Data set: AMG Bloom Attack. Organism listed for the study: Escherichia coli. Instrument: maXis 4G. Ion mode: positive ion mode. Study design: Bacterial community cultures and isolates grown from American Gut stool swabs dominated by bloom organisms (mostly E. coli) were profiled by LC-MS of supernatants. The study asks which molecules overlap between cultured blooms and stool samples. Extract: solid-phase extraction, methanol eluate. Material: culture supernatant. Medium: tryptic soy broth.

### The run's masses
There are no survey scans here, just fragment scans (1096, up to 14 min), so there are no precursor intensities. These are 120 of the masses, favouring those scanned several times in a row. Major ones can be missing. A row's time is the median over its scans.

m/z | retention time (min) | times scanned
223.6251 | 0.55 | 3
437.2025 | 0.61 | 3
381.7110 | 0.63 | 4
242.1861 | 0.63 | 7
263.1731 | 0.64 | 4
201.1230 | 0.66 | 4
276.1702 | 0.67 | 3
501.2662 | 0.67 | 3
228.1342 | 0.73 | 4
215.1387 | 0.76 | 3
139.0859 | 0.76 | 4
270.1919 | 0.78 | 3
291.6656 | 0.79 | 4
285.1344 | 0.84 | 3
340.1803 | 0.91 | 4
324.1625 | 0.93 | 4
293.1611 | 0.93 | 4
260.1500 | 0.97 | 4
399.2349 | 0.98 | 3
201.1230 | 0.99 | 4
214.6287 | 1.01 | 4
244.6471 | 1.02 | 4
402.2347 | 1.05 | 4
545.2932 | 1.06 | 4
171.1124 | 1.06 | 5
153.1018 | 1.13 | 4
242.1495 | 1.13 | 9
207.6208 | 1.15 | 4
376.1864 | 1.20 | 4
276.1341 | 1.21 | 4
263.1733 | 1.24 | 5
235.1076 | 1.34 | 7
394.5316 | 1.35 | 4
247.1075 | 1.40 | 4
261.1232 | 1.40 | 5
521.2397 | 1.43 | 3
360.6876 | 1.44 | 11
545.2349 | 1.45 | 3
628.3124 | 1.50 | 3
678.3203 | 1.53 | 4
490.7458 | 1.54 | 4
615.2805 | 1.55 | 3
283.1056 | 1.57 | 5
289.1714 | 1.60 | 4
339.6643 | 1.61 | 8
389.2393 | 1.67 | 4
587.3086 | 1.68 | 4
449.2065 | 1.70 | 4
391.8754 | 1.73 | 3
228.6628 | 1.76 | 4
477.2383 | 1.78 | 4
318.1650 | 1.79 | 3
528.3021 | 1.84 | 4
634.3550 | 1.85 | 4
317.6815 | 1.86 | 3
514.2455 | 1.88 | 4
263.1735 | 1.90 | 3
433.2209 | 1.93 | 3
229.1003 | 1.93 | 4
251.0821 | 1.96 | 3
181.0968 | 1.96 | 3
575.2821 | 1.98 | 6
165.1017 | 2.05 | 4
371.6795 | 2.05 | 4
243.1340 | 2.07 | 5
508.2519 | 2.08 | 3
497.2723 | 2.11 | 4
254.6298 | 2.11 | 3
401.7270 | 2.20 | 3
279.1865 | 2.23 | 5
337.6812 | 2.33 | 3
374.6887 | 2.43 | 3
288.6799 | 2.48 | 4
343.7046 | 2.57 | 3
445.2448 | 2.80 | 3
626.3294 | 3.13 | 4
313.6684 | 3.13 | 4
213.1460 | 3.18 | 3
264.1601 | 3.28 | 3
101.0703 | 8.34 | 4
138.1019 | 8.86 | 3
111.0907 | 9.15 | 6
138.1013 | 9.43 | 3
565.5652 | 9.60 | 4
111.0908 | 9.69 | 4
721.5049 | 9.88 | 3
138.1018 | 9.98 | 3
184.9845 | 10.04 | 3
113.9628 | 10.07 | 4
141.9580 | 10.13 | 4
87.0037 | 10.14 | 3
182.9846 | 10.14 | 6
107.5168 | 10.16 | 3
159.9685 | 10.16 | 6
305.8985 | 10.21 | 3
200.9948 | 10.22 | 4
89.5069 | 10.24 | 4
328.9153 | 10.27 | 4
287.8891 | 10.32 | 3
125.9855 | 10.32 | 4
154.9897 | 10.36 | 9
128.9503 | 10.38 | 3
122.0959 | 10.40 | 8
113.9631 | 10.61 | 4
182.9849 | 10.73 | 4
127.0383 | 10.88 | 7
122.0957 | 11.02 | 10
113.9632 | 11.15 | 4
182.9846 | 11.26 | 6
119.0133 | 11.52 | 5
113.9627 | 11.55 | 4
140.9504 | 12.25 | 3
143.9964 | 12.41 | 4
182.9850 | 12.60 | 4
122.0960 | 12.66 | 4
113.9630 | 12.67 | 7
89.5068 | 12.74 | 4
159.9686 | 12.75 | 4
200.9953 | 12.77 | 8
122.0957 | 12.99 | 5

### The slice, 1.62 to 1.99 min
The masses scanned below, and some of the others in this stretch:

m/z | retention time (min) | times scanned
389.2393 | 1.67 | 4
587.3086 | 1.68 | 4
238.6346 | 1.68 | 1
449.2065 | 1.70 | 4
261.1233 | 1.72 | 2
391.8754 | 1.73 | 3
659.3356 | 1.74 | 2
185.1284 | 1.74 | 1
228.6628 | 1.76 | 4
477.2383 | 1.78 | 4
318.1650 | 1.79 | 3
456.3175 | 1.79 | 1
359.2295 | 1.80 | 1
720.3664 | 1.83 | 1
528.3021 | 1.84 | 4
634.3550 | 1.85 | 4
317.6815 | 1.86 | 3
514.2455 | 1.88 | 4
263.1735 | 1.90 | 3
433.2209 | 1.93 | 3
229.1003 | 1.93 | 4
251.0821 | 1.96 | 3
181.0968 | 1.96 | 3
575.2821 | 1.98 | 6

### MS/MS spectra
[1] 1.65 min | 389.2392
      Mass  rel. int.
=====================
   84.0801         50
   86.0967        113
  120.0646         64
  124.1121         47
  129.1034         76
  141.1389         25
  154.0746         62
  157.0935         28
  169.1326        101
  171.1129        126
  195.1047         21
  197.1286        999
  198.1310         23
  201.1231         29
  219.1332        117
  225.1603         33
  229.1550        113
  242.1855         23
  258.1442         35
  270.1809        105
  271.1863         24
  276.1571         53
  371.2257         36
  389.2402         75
Tentative composition C17H33N4O6+.
Ranked candidates for C17H32N4O6 [M+H]+:
- 0.06 CC(C)CC(N)C(=O)NCC(=O)NC(C(=O)NC(C(=O)O)C(C)O)C(C)C (in silico)
- 0.04 CC(N)C(=O)NC(C(=O)NC(C(=O)NC(C(=O)O)C(C)O)C(C)C)C(C)C
- 0.03 CCC(C)C(N)C(=O)NCC(=O)NC(C(=O)NC(C(=O)O)C(C)O)C(C)C (in silico)
- 0.87 not listed
Peak assignments:
- m/z 84.0801 C5H10N+
- m/z 86.0967 C5H12N+
- m/z 120.0646 C4H10NO3+
- m/z 124.1121 C8H14N+
- m/z 129.1034 C6H13N2O+
- m/z 169.1326 C9H17N2O+
- m/z 171.1129 C8H15N2O2+
- m/z 197.1286 C10H17N2O2+ (C7H16N2O4 lost)
- m/z 219.1332 C9H19N2O4+ (C8H14N2O2 lost)
- m/z 229.1550 C11H21N2O3+ (C6H12N2O3 lost)
- m/z 270.1809 C13H24N3O3+ (C4H9NO3 lost)
- m/z 389.2402 C17H33N4O6+ (precursor)

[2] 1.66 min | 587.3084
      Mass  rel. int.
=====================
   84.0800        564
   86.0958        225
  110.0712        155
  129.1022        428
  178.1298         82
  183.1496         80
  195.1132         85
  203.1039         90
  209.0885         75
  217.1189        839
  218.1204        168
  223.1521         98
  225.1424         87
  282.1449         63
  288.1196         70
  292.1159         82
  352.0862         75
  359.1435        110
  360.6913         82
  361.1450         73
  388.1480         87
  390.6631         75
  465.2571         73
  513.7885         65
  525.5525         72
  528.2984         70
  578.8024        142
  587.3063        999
Fragments with one fitting formula: 86.0958 C5H12N+, 84.0800 C5H10N+. Possible markers: 86.0958 (leucine or isoleucine immonium), 84.0800 (lysine or pipecolate immonium).

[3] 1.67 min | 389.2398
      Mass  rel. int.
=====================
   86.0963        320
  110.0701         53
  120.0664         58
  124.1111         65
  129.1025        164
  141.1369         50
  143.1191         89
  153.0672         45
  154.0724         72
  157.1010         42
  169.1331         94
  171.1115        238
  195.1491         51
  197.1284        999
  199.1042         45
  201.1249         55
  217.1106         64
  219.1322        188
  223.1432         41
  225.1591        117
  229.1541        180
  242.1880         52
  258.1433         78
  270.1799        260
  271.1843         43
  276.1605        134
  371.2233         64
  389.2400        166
Tentative composition C17H33N4O6+.
Ranked candidates for C17H32N4O6 [M+H]+:
- 0.06 CC(C)CC(N)C(=O)NCC(=O)NC(C(=O)NC(C(=O)O)C(C)O)C(C)C (in silico)
- 0.04 CC(N)C(=O)NC(C(=O)NC(C(=O)NC(C(=O)O)C(C)O)C(C)C)C(C)C
- 0.03 CCC(C)C(N)C(=O)NCC(=O)NC(C(=O)NC(C(=O)O)C(C)O)C(C)C (in silico)
- 0.87 not listed
Peak assignments:
- m/z 86.0963 C5H12N+
- m/z 110.0701 C5H8N3+
- m/z 120.0664 C4H10NO3+
- m/z 124.1111 C8H14N+
- m/z 129.1025 C6H13N2O+
- m/z 141.1369 C8H17N2+
- m/z 143.1191 C7H15N2O+
- m/z 157.1010 C12H13+
- m/z 169.1331 C9H17N2O+
- m/z 171.1115 C8H15N2O2+
- m/z 195.1491 C11H19N2O+ (C6H14N2O5 lost)
- m/z 197.1284 C10H17N2O2+ (C7H16N2O4 lost)
- m/z 199.1042 C4H15N4O5+ (C13H18O lost)
- m/z 219.1322 C9H19N2O4+ (C8H14N2O2 lost)
- m/z 223.1432 C12H19N2O2+ (C5H14N2O4 lost)
- m/z 225.1591 C12H21N2O2+ (C5H12N2O4 lost)
- m/z 229.1541 C11H21N2O3+ (C6H12N2O3 lost)
- m/z 258.1433 C11H20N3O4+ (C6H13NO2 lost)
- m/z 270.1799 C13H24N3O3+ (C4H9NO3 lost)
- m/z 276.1605 C16H22NO3+
- m/z 389.2400 C17H33N4O6+ (precursor)

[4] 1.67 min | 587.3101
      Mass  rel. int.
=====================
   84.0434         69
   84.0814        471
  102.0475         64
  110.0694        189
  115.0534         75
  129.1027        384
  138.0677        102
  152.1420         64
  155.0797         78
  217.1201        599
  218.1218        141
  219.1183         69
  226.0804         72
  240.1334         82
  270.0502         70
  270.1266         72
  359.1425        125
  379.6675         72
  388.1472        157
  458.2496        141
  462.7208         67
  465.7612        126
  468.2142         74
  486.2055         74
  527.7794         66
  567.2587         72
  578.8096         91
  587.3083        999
Fragments with one fitting formula: 84.0814 C5H10N+. Possible markers: 84.0814 (lysine or pipecolate immonium).

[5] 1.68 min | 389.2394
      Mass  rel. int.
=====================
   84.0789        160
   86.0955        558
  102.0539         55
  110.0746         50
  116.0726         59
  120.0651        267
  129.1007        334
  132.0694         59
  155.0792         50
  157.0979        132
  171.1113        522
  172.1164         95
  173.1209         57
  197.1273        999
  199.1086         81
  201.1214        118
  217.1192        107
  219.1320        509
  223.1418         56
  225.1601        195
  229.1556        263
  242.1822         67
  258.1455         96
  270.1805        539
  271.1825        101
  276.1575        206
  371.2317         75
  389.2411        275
Tentative composition C17H33N4O6+.
Ranked candidates for C17H32N4O6 [M+H]+:
- 0.06 CC(C)CC(N)C(=O)NCC(=O)NC(C(=O)NC(C(=O)O)C(C)O)C(C)C (in silico)
- 0.04 CC(N)C(=O)NC(C(=O)NC(C(=O)NC(C(=O)O)C(C)O)C(C)C)C(C)C
- 0.03 CCC(C)C(N)C(=O)NCC(=O)NC(C(=O)NC(C(=O)O)C(C)O)C(C)C (in silico)
- 0.87 not listed
Peak assignments:
- m/z 84.0789 C5H10N+
- m/z 86.0955 C5H12N+
- m/z 102.0539 C4H8NO2+
- m/z 120.0651 C4H10NO3+
- m/z 129.1007 C6H13N2O+
- m/z 157.0979 C7H13N2O2+
- m/z 171.1113 C8H15N2O2+
- m/z 197.1273 C10H17N2O2+ (C7H16N2O4 lost)
- m/z 199.1086 C9H15N2O3+ (C8H18N2O3 lost)
- m/z 201.1214 C9H17N2O3+ (C8H16N2O3 lost)
- m/z 217.1192 C9H17N2O4+ (C8H16N2O2 lost)
- m/z 219.1320 C9H19N2O4+ (C8H14N2O2 lost)
- m/z 225.1601 C12H21N2O2+ (C5H12N2O4 lost)
- m/z 229.1556 C11H21N2O3+ (C6H12N2O3 lost)
- m/z 270.1805 C13H24N3O3+ (C4H9NO3 lost)
- m/z 371.2317 C17H31N4O5+ (H2O lost)
- m/z 389.2411 C17H33N4O6+ (precursor)

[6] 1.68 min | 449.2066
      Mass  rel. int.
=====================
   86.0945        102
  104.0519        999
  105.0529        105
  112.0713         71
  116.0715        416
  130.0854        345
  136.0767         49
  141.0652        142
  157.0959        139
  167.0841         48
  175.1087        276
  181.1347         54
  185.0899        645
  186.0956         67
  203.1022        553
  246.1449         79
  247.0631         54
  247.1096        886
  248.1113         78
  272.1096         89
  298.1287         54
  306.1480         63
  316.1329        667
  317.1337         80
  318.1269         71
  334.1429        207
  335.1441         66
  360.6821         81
[M+H]+ of C18H32N4O7S; a weak lead is CSCCC(NC(=O)C(NC(=O)C(N)C(C)O)C(C)O)C(=O)N1CCCC1C(=O)O or something close to it. Class: Carboxylic acids and derivatives.
Peak assignments:
- m/z 104.0519 C4H10NS+
- m/z 116.0715 C5H10NO2+
- m/z 130.0854 C6H12NO2+
- m/z 136.0767 C8H10NO+
- m/z 141.0652 C6H9N2O2+
- m/z 157.0959 C7H13N2O2+
- m/z 175.1087 C7H15N2O3+
- m/z 181.1347 C10H17N2O+
- m/z 185.0899 C8H13N2O3+
- m/z 203.1022 C8H15N2O4+
- m/z 246.1449 C10H20N3O4+
- m/z 247.0631 C10H15O5S+
- m/z 247.1096 C10H19N2O3S+
- m/z 306.1480 C12H24N3O4S+ (C6H9NO3 lost)
- m/z 316.1329 C13H22N3O4S+ (C5H11NO3 lost)
- m/z 334.1429 C13H24N3O5S+ (C5H9NO2 lost)

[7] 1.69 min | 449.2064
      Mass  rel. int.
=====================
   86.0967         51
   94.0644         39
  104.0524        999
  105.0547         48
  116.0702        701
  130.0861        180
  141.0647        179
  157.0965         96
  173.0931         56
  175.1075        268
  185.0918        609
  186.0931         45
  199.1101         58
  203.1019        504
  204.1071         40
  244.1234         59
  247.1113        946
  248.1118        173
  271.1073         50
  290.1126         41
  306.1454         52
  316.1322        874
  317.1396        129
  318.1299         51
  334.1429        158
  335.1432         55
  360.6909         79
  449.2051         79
Likely CSCCC(NC(=O)C(NC(=O)C(N)C(C)O)C(C)O)C(=O)N1CCCC1C(=O)O or a close isomer (C18H32N4O7S, [M+H]+). Class: Carboxylic acids and derivatives.
Peak assignments:
- m/z 86.0967 C5H12N+
- m/z 104.0524 C4H10NS+
- m/z 116.0702 C5H10NO2+
- m/z 130.0861 C6H12NO2+
- m/z 141.0647 C6H9N2O2+
- m/z 157.0965 C7H13N2O2+
- m/z 173.0931 C7H13N2O3+
- m/z 175.1075 C7H15N2O3+
- m/z 185.0918 C8H13N2O3+
- m/z 199.1101 C14H15O+
- m/z 203.1019 C8H15N2O4+
- m/z 247.1113 C10H19N2O3S+
- m/z 316.1322 C13H22N3O4S+ (C5H11NO3 lost)
- m/z 334.1429 C13H24N3O5S+ (C5H9NO2 lost)
- m/z 449.2051 C18H33N4O7S+ (precursor)

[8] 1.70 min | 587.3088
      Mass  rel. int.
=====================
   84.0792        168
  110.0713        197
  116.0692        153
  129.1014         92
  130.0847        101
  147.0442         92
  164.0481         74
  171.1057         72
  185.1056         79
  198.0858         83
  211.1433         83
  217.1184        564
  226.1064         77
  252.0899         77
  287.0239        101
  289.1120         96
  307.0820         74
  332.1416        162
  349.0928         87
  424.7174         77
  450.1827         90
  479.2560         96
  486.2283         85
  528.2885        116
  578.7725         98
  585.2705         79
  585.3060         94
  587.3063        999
Fragments with one fitting formula: 116.0692 C5H10NO2+, 84.0792 C5H10N+. Possible markers: 84.0792 (lysine or pipecolate immonium).

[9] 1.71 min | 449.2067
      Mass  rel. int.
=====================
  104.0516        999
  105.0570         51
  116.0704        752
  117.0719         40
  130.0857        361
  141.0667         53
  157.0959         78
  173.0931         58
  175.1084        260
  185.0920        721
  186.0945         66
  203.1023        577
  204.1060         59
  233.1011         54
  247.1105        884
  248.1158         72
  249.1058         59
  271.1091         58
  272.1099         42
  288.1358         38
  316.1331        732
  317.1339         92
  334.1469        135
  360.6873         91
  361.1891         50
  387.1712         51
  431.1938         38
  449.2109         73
Likely CSCCC(NC(=O)C(NC(=O)C(N)C(C)O)C(C)O)C(=O)N1CCCC1C(=O)O or a close isomer (C18H32N4O7S, [M+H]+). Class: Carboxylic acids and derivatives.
Peak assignments:
- m/z 104.0516 C4H10NS+
- m/z 116.0704 C5H10NO2+
- m/z 130.0857 C6H12NO2+
- m/z 141.0667 C6H9N2O2+
- m/z 157.0959 C7H13N2O2+
- m/z 173.0931 C7H13N2O3+
- m/z 175.1084 C7H15N2O3+
- m/z 185.0920 C8H13N2O3+
- m/z 203.1023 C8H15N2O4+
- m/z 247.1105 C10H19N2O3S+
- m/z 249.1058 C9H17N2O6+
- m/z 316.1331 C13H22N3O4S+ (C5H11NO3 lost)
- m/z 387.1712 C16H27N4O5S+ (C2H6O2 lost)

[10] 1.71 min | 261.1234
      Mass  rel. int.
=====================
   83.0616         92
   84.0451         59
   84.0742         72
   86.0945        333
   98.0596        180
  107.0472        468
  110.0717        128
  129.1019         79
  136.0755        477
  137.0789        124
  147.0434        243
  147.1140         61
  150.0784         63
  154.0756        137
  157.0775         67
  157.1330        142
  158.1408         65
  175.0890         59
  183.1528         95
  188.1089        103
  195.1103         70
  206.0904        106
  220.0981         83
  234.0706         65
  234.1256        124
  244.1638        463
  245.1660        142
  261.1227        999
[M+H]+ of C14H16N2O3; a weak lead is cyclo(tyrosyl-prolyl), O=C1NC(Cc2ccc(O)cc2)C(=O)N2CCCC12 or something close to it.

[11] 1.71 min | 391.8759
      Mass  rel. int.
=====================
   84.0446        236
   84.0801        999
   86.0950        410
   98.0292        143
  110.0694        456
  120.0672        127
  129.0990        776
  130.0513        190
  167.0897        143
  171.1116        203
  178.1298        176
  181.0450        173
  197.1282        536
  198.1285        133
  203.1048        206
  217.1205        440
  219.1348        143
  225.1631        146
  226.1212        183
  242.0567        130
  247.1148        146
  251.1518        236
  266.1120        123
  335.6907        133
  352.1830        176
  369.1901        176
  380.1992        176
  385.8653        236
Fragments with one fitting formula: 86.0950 C5H12N+, 84.0801 C5H10N+, 84.0446 C4H6NO+. Possible markers: 86.0950 (leucine or isoleucine immonium), 84.0801 (lysine or pipecolate immonium), 84.0446 (glutamate or glutamine fragment).

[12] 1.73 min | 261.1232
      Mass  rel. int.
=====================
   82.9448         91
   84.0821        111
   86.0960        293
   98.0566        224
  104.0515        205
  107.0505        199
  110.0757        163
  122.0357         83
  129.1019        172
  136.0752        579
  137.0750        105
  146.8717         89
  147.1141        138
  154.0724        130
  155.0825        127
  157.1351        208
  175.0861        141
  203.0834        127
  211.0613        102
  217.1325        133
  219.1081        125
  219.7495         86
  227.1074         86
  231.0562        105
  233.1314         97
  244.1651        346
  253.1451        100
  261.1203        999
[M+H]+ of C14H16N2O3; a weak lead is cyclo(tyrosyl-prolyl), O=C1NC(Cc2ccc(O)cc2)C(=O)N2CCCC12 or something close to it.

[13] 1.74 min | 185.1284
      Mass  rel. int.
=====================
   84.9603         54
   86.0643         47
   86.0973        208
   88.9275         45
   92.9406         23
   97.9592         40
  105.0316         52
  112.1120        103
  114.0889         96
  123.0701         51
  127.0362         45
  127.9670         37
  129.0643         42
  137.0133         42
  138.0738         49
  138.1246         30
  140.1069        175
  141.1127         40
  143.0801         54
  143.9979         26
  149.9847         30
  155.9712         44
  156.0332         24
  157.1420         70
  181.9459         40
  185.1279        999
Likely formula C9H16N2O2 ([M+H]+, ion C9H17N2O2+).

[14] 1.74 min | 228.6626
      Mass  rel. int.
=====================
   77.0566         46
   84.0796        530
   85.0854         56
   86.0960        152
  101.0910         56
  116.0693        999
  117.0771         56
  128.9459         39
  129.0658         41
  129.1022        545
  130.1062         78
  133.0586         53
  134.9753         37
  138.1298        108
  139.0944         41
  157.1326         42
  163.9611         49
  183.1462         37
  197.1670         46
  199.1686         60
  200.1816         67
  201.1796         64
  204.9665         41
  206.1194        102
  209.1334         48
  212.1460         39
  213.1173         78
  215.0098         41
Unassigned.

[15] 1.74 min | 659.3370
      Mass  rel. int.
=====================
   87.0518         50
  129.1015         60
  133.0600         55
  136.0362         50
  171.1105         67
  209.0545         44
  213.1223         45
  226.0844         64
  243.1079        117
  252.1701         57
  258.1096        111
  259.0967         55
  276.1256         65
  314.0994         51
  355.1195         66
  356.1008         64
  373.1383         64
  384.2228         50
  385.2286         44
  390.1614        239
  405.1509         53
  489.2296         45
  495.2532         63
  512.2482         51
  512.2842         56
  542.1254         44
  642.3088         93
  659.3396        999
Tentative composition C27H47N8O11+. This spectrum alone may not be enough to confirm it.
Peak assignments:
- m/z 129.1015 C6H13N2O+
- m/z 133.0600 C4H9N2O3+
- m/z 252.1701 C13H22N3O2+
- m/z 642.3088 C27H44N7O11+ (NH3 lost)
- m/z 659.3396 C27H47N8O11+ (precursor)

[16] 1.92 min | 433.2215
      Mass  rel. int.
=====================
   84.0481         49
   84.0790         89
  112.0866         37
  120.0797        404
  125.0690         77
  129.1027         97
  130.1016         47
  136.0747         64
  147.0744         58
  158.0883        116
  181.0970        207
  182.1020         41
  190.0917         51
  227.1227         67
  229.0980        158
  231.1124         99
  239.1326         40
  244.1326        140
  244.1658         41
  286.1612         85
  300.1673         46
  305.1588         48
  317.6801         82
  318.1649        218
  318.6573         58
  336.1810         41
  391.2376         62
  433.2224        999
Tentative composition C20H29N6O5+. This scan alone may not settle the call.
Ranked candidates for C20H28N6O5 [M+H]+:
- 0.20 PyroGlu-Phe-Arg, NC(N)=NCCCC(NC(=O)C(Cc1ccccc1)NC(=O)C1CCC(=O)N1)C(=O)O
- 0.80 not listed
Peak assignments:
- m/z 84.0790 C5H10N+
- m/z 112.0866 C5H10N3+
- m/z 120.0797 C8H10N+
- m/z 129.1027 C6H13N2O+
- m/z 136.0747 C8H10NO+
- m/z 181.0970 C9H13N2O2+
- m/z 190.0917 C5H12N5O3+
- m/z 227.1227 C8H15N6O2+
- m/z 229.0980 C13H13N2O2+
- m/z 231.1124 C13H15N2O2+
- m/z 239.1326 C7H19N4O5+ (C13H10N2 lost)
- m/z 244.1326 C15H18NO2+ (C5H11N5O3 lost)
- m/z 244.1658 C11H22N3O3+ (C9H7N3O2 lost)
- m/z 286.1612 C14H24NO5+ (C6H5N5 lost)
- m/z 433.2224 C20H29N6O5+ (precursor)

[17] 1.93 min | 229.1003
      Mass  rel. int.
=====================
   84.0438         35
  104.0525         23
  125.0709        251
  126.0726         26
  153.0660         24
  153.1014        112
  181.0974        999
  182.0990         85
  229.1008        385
[M+H]+ of C10H16N2O2S; a weak lead is cyclo(methionylpropyl), CSCCC1NC(=O)C2CCCN2C1=O or something close to it.
Peak assignments:
- m/z 125.0709 C6H9N2O+ (C4H8OS lost)
- m/z 153.1014 C8H13N2O+ (C2H4OS lost)
- m/z 181.0974 C9H13N2O2+ (CH4S lost)
- m/z 229.1008 C10H17N2O2S+ (precursor)

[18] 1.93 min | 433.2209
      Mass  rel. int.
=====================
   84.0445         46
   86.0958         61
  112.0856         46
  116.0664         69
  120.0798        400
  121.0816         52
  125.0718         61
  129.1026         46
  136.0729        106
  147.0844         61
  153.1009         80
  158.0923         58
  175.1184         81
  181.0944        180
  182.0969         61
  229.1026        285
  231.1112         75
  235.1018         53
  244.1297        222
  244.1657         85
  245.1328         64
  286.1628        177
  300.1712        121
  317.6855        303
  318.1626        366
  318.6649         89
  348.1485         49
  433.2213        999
Tentative composition C20H29N6O5+. This scan alone may not settle the call.
Ranked candidates for C20H28N6O5 [M+H]+:
- 0.24 PyroGlu-Phe-Arg, NC(N)=NCCCC(NC(=O)C(Cc1ccccc1)NC(=O)C1CCC(=O)N1)C(=O)O
- 0.76 not listed
Peak assignments:
- m/z 84.0445 C4H6NO+
- m/z 86.0958 C5H12N+
- m/z 112.0856 C5H10N3+
- m/z 120.0798 C8H10N+
- m/z 125.0718 C6H9N2O+
- m/z 129.1026 C6H13N2O+
- m/z 153.1009 C8H13N2O+
- m/z 158.0923 C6H12N3O2+
- m/z 175.1184 C6H15N4O2+
- m/z 231.1112 C13H15N2O2+
- m/z 235.1018 C7H15N4O5+ (C13H14N2 lost)
- m/z 244.1297 C10H18N3O4+ (C10H11N3O lost)
- m/z 244.1657 C11H22N3O3+ (C9H7N3O2 lost)
- m/z 300.1712 C17H22N3O2+ (C3H7N3O3 lost)
- m/z 433.2213 C20H29N6O5+ (precursor)

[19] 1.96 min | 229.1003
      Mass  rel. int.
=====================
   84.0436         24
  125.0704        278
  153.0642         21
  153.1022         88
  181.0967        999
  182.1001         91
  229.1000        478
[M+H]+ of C10H16N2O2S; a weak lead is cyclo(methionylpropyl), CSCCC1NC(=O)C2CCCN2C1=O or something close to it.
Peak assignments:
- m/z 125.0704 C6H9N2O+ (C4H8OS lost)
- m/z 153.1022 C8H13N2O+ (C2H4OS lost)
- m/z 181.0967 C9H13N2O2+ (CH4S lost)
- m/z 229.1000 C10H17N2O2S+ (precursor)

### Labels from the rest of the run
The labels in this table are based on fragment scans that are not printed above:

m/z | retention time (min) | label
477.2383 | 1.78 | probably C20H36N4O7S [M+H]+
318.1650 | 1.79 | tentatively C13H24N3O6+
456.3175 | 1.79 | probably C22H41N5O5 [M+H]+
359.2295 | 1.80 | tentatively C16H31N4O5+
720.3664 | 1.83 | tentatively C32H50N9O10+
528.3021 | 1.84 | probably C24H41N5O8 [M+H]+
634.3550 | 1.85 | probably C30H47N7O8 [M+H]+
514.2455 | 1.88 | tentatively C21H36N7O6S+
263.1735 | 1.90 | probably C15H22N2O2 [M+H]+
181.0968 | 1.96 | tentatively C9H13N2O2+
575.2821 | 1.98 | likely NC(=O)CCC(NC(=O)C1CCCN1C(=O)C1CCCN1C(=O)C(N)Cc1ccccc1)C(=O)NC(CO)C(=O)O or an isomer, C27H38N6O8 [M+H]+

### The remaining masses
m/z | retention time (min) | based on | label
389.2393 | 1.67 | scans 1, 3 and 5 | tentatively C17H33N4O6+
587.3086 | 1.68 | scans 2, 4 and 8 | no label
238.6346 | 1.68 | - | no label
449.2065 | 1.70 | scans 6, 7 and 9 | likely CSCCC(NC(=O)C(NC(=O)C(N)C(C)O)C(C)O)C(=O)N1CCCC1C(=O)O or an isomer, C18H32N4O7S [M+H]+
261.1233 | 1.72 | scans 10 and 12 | tentatively cyclo(tyrosyl-prolyl) or an isomer, C14H16N2O3 [M+H]+
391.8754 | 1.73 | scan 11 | no label
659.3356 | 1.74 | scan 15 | tentatively C27H47N8O11+
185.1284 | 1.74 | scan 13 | probably C9H16N2O2 [M+H]+
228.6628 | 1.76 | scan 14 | no label
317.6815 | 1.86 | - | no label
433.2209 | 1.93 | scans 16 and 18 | tentatively C20H29N6O5+
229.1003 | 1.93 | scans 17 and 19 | tentatively cyclo(methionylpropyl) or an isomer, C10H16N2O2S [M+H]+
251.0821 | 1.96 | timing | probably [M+Na]+ of the molecule that gives 229.1003 (tentatively cyclo(methionylpropyl) or an isomer)

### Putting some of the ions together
- At 1.93 min, 2 masses probably come from one molecule, tentatively cyclo(methionylpropyl) or an isomer (C10H16N2O2S): 229.1003 [M+H]+ and 251.0821 [M+Na]+.